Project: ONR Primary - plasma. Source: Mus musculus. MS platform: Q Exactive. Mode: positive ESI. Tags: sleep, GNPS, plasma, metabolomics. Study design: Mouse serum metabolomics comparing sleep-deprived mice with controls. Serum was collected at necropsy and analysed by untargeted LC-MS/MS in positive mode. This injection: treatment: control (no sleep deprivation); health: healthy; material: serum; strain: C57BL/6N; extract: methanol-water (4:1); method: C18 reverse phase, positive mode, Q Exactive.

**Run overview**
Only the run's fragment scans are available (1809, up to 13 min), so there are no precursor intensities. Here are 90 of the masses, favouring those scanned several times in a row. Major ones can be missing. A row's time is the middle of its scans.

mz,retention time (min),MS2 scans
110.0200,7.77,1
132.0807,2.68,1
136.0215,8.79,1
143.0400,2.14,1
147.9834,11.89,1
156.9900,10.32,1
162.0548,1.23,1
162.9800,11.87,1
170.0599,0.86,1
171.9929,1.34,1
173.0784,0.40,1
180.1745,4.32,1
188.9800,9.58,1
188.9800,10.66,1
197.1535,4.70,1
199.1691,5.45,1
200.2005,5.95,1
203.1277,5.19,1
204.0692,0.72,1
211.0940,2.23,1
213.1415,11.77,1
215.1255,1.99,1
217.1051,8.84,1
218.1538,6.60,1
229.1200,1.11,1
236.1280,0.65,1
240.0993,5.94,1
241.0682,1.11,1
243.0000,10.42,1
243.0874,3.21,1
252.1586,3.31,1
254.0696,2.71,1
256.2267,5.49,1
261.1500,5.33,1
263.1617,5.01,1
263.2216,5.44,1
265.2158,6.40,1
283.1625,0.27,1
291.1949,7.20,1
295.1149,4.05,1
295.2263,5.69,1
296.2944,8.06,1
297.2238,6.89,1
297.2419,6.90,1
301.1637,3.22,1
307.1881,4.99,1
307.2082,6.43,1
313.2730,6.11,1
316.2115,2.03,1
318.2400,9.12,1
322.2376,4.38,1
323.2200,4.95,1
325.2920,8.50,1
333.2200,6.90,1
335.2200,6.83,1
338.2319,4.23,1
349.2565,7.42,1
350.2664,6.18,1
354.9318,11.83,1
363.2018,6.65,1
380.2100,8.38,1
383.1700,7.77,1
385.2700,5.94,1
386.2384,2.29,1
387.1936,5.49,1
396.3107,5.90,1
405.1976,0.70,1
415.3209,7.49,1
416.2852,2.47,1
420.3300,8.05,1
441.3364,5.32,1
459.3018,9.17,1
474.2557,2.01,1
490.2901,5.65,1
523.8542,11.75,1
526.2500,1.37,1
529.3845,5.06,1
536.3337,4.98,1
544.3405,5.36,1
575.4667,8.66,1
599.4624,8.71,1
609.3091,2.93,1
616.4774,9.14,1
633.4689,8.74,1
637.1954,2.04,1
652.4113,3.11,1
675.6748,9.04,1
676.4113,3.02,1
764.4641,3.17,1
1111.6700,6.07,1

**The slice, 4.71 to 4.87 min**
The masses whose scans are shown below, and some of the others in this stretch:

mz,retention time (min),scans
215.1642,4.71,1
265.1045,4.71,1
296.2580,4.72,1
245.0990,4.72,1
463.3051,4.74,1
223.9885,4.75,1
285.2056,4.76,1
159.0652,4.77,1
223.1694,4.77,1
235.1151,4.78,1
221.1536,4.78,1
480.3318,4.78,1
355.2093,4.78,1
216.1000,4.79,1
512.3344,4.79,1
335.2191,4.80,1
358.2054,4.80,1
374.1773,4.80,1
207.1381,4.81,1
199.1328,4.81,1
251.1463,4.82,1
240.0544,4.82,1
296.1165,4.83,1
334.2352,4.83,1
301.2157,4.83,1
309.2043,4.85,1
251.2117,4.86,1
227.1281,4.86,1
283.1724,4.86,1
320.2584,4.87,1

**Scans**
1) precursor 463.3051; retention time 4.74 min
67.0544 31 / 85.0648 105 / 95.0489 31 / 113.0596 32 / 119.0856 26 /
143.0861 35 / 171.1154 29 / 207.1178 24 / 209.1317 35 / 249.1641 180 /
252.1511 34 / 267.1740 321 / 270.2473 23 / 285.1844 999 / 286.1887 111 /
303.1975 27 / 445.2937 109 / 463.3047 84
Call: Likely formula C27H42O6 ([M+H]+, ion C27H43O6+). (p = 0.87). Likely class: Steroids and steroid derivatives.
Annotated peaks: m/z 85.0648 C5H9O+; m/z 249.1641 C19H21+; m/z 285.1844 C19H25O2+; m/z 445.2937 C27H41O5+ loss of H2O; m/z 463.3047 C27H43O6+ (precursor)

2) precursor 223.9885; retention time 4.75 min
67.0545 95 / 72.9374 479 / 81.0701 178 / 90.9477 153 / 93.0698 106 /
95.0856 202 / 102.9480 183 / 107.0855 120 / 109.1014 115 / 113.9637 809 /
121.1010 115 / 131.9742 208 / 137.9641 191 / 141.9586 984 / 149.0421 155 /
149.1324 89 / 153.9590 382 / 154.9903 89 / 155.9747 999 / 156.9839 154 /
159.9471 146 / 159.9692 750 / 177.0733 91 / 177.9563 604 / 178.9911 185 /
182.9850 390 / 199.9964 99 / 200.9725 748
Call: Likely inorganic or metal-containing ion. (p = 0.80)

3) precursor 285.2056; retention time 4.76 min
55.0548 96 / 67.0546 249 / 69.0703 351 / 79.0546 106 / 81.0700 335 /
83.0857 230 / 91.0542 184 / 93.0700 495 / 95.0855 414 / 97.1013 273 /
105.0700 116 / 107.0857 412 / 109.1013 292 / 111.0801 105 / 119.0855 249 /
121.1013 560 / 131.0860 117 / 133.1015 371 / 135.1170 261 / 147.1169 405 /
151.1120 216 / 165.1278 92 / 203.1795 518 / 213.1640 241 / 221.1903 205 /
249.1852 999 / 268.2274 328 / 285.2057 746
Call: Composition C16H29O4+; not identified further. (p = 1.00).
Annotated peaks: m/z 55.0548 C4H7+; m/z 67.0546 C5H7+; m/z 69.0703 C5H9+; m/z 79.0546 C6H7+; m/z 81.0700 C6H9+; m/z 83.0857 C6H11+; m/z 91.0542 C7H7+; m/z 93.0700 C7H9+; m/z 95.0855 C7H11+; m/z 97.1013 C7H13+; m/z 105.0700 C8H9+; m/z 107.0857 C8H11+; m/z 109.1013 C8H13+; m/z 111.0801 C7H11O+; m/z 119.0855 C9H11+; m/z 121.1013 C9H13+; m/z 131.0860 C10H11+; m/z 133.1015 C10H13+; m/z 135.1170 C10H15+; m/z 147.1169 C11H15+; m/z 151.1120 C10H15O+; m/z 165.1278 C11H17O+; m/z 203.1795 C15H23+; m/z 213.1640 C16H21+; m/z 221.1903 C15H25O+ loss of CH2O2 + H2O; m/z 249.1852 C16H25O2+ loss of 2 H2O; m/z 285.2057 C16H29O4+ (precursor)

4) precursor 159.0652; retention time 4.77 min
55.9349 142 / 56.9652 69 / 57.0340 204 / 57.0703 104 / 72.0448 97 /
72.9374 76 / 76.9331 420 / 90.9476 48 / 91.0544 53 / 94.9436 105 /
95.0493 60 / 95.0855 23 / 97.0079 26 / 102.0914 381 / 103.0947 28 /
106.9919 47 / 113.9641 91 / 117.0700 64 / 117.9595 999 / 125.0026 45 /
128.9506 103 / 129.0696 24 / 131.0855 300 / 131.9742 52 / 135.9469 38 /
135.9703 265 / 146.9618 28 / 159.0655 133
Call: Likely inorganic or metal-containing ion. This scan alone may not settle the call. (p = 0.78)

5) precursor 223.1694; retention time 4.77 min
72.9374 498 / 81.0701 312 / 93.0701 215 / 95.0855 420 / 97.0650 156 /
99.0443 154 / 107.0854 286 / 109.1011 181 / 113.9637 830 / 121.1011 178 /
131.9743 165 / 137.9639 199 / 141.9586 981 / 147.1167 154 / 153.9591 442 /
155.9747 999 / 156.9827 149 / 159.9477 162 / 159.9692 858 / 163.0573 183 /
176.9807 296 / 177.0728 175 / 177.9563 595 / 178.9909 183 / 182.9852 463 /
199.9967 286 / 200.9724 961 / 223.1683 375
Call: Best ion formula, uncertain: C14H23O2+. Much of the strong signal is not assigned to this ion.

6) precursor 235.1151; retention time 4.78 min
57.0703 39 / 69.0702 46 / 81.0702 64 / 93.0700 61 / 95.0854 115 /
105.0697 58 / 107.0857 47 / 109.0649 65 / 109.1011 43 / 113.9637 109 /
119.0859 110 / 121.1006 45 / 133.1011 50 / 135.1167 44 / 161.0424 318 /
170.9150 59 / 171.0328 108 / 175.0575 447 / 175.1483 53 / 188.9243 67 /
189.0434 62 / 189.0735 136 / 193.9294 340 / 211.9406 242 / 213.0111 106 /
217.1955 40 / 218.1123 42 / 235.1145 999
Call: Best ion formula, uncertain: C14H19OS+. This spectrum alone may not be enough to confirm it. (p = 0.75).
Annotated peaks: m/z 57.0703 C4H9+; m/z 69.0702 C5H9+; m/z 81.0702 C6H9+; m/z 93.0700 C7H9+; m/z 95.0854 C7H11+; m/z 105.0697 C8H9+; m/z 107.0857 C8H11+; m/z 109.0649 C7H9O+; m/z 109.1011 C8H13+; m/z 119.0859 C9H11+; m/z 121.1006 C9H13+; m/z 133.1011 C10H13+; m/z 135.1167 C10H15+ loss of C4H4OS; m/z 161.0424 C10H9S+ loss of C4H10O; m/z 175.0575 C11H11S+ loss of C3H8O; m/z 175.1483 C13H19+ loss of COS; m/z 189.0735 C12H13S+ loss of C2H6O; m/z 235.1145 C14H19OS+ (precursor)

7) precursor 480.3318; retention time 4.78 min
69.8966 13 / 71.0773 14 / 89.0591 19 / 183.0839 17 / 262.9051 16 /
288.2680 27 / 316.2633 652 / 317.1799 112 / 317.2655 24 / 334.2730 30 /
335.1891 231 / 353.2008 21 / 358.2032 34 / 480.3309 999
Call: Best ion formula, uncertain: C27H46NO6+. This scan alone may not settle the call. (p = 0.90).
Annotated peaks: m/z 288.2680 C20H34N+; m/z 316.2633 C21H34NO+; m/z 334.2730 C21H36NO2+; m/z 480.3309 C27H46NO6+ (precursor)

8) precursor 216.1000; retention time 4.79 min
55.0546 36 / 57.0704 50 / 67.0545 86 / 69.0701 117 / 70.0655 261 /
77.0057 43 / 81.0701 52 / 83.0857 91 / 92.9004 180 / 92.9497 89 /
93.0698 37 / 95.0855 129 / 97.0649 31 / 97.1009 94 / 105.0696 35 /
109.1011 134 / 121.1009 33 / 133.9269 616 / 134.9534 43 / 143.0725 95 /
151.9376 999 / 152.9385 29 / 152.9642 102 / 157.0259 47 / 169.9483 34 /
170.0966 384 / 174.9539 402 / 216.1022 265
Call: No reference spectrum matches. Formula: undetermined. Low-mass fragments fit 109.1011 C8H13+, 97.1009 C7H13+, 95.0855 C7H11+, 83.0857 C6H11+, 81.0701 C6H9+, 70.0655 C4H8N+, 69.0701 C5H9+, 67.0545 C5H7+. Often a marker: 70.0655 (proline immonium); isomers are possible.

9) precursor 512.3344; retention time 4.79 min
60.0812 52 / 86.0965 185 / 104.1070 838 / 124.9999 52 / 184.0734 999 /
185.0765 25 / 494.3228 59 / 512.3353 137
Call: A weak lead: LPC 16:0;O, C24H50NO8P, [M+H]+. (p = 0.99).
Annotated peaks: m/z 60.0812 C3H10N+; m/z 86.0965 C5H12N+; m/z 104.1070 C5H14NO+; m/z 124.9999 C2H6O4P+; m/z 184.0734 C5H15NO4P+; m/z 494.3228 C24H49NO7P+ loss of H2O; m/z 512.3353 C24H51NO8P+ (precursor)

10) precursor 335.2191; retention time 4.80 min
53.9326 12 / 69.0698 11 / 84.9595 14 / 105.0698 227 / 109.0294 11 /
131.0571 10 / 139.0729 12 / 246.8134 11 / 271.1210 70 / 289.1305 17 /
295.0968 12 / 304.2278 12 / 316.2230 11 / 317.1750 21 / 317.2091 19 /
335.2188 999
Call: Likely formula C18H32O4 ([M+Na]+, ion C18H32NaO4+). (p = 0.90).
Annotated peaks: m/z 69.0698 C5H9+; m/z 105.0698 C8H9+; m/z 109.0294 C6H5O2+; m/z 139.0729 C6H12NaO2+; m/z 317.2091 C18H30NaO3+ loss of H2O; m/z 335.2188 C18H32NaO4+ (precursor)

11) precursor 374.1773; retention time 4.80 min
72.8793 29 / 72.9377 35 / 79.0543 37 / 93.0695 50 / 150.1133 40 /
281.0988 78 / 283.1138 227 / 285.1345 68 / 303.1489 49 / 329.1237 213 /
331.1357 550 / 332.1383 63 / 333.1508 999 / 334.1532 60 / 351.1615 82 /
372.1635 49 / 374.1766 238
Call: Likely metal adduct ion. (p = 0.58)

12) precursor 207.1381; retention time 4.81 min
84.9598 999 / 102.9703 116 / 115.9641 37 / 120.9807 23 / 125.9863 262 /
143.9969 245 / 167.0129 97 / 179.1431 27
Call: Composition C13H19O2+; not identified further. Another ion of the same compound would help confirm this. Much of the strong signal is not assigned to this ion.

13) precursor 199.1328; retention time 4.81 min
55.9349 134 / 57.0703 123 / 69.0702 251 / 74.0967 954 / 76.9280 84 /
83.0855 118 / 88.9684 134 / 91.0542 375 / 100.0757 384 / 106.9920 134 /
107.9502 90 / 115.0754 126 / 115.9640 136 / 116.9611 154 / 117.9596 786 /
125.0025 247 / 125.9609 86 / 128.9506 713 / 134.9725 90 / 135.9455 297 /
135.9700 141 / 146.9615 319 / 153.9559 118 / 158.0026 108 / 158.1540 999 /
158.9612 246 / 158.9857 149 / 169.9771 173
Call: Best ion formula, uncertain: C11H19O3+. This spectrum alone may not be enough to confirm it. Much of the strong signal is not assigned to this ion.

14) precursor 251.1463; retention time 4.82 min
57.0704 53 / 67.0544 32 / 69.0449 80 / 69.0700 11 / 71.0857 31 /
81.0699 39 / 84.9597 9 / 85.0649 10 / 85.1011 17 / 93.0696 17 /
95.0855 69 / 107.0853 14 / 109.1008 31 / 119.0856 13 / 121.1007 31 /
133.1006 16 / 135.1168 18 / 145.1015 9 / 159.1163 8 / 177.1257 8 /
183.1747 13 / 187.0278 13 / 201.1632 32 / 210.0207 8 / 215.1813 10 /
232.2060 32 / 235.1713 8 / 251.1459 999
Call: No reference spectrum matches. Formula: undetermined. Low-mass fragments fit 159.1163 C12H15+, 145.1015 C11H13+, 135.1168 C10H15+, 133.1006 C10H13+, 121.1007 C9H13+, 119.0856 C9H11+, 109.1008 C8H13+, 107.0853 C8H11+, 95.0855 C7H11+, 93.0696 C7H9+, 85.1011 C6H13+, 85.0649 C5H9O+, 81.0699 C6H9+, 71.0857 C5H11+, 69.0700 C5H9+, 69.0449 C3H5N2+, 67.0544 C5H7+, 57.0704 C4H9+.

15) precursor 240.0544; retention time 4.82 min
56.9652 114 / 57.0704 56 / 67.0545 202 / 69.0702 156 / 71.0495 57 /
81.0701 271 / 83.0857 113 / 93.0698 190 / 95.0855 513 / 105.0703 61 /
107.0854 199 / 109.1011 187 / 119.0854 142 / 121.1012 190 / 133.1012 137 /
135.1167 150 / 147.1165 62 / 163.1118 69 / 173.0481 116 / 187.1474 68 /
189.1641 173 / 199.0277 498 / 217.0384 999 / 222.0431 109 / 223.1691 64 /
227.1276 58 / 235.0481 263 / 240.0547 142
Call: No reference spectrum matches. Formula: undetermined. Neutral losses: H2O to 222.0431. Low-mass fragments fit 107.0854 C8H11+, 105.0703 C8H9+, 95.0855 C7H11+, 93.0698 C7H9+, 83.0857 C6H11+, 81.0701 C6H9+, 71.0495 C4H7O+, 69.0702 C5H9+, 67.0545 C5H7+, 57.0704 C4H9+.

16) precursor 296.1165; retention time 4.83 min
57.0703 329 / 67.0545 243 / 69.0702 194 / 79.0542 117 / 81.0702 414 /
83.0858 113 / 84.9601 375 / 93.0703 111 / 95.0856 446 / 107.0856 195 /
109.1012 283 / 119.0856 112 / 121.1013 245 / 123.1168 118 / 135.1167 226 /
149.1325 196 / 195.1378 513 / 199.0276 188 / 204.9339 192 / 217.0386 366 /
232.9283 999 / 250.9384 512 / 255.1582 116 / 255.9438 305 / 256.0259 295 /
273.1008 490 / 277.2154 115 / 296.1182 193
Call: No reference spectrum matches. Formula: undetermined. Low-mass fragments fit 149.1325 C11H17+, 135.1167 C10H15+, 123.1168 C9H15+, 121.1013 C9H13+, 119.0856 C9H11+, 109.1012 C8H13+, 107.0856 C8H11+, 95.0856 C7H11+, 93.0703 C7H9+, 83.0858 C6H11+, 81.0702 C6H9+, 79.0542 C6H7+, 69.0702 C5H9+, 67.0545 C5H7+, 57.0703 C4H9+.

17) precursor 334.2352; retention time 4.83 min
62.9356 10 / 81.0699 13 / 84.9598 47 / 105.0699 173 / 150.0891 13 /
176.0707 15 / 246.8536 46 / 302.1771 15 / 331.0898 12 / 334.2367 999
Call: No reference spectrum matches. Formula: undetermined. Low-mass fragments fit 105.0699 C8H9+, 81.0699 C6H9+.

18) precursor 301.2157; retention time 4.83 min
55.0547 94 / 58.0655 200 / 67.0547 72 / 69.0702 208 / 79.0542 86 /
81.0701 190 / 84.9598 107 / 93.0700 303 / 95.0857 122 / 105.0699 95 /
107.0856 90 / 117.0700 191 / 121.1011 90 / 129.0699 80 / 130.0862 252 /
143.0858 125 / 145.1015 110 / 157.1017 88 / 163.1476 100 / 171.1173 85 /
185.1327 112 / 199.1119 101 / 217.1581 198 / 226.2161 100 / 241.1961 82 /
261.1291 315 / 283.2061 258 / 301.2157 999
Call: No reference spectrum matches. Formula: undetermined. Neutral losses: H2O to 283.2061. Low-mass fragments fit 171.1173 C13H15+, 163.1476 C12H19+, 157.1017 C12H13+, 145.1015 C11H13+, 143.0858 C11H11+, 129.0699 C10H9+, 121.1011 C9H13+, 117.0700 C9H9+, 107.0856 C8H11+, 105.0699 C8H9+, 95.0857 C7H11+, 93.0700 C7H9+, 81.0701 C6H9+, 79.0542 C6H7+, 69.0702 C5H9+, 67.0547 C5H7+, 58.0655 C3H8N+, 55.0547 C4H7+.

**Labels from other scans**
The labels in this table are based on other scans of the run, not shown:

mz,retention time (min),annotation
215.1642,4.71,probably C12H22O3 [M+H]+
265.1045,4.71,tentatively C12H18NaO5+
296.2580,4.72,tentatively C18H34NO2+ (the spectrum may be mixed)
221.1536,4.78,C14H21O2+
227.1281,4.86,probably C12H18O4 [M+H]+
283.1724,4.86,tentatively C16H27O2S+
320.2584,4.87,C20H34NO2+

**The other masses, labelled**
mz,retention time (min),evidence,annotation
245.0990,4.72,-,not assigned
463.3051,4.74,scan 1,probably C27H42O6 [M+H]+
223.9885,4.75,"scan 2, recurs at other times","probably an inorganic or metal-containing ion (perhaps background, or a peak's tail)"
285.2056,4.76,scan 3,C16H29O4+
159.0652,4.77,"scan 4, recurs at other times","probably an inorganic or metal-containing ion (perhaps background, or a peak's tail)"
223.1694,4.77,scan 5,tentatively C14H23O2+ (the spectrum may be mixed)
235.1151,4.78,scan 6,tentatively C14H19OS+
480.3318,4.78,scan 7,tentatively C27H46NO6+
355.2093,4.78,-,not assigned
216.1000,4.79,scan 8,not assigned
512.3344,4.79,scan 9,"tentatively LPC 16:0;O, C24H50NO8P [M+H]+"
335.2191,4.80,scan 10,probably C18H32O4 [M+Na]+
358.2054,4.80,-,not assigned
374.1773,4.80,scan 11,probably a metal adduct ion
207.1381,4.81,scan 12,probably C13H19O2+ (the spectrum may be mixed)
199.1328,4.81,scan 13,tentatively C11H19O3+ (the spectrum may be mixed)
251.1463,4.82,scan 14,not assigned
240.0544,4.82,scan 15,not assigned
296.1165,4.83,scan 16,not assigned
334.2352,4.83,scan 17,not assigned
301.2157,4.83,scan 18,not assigned
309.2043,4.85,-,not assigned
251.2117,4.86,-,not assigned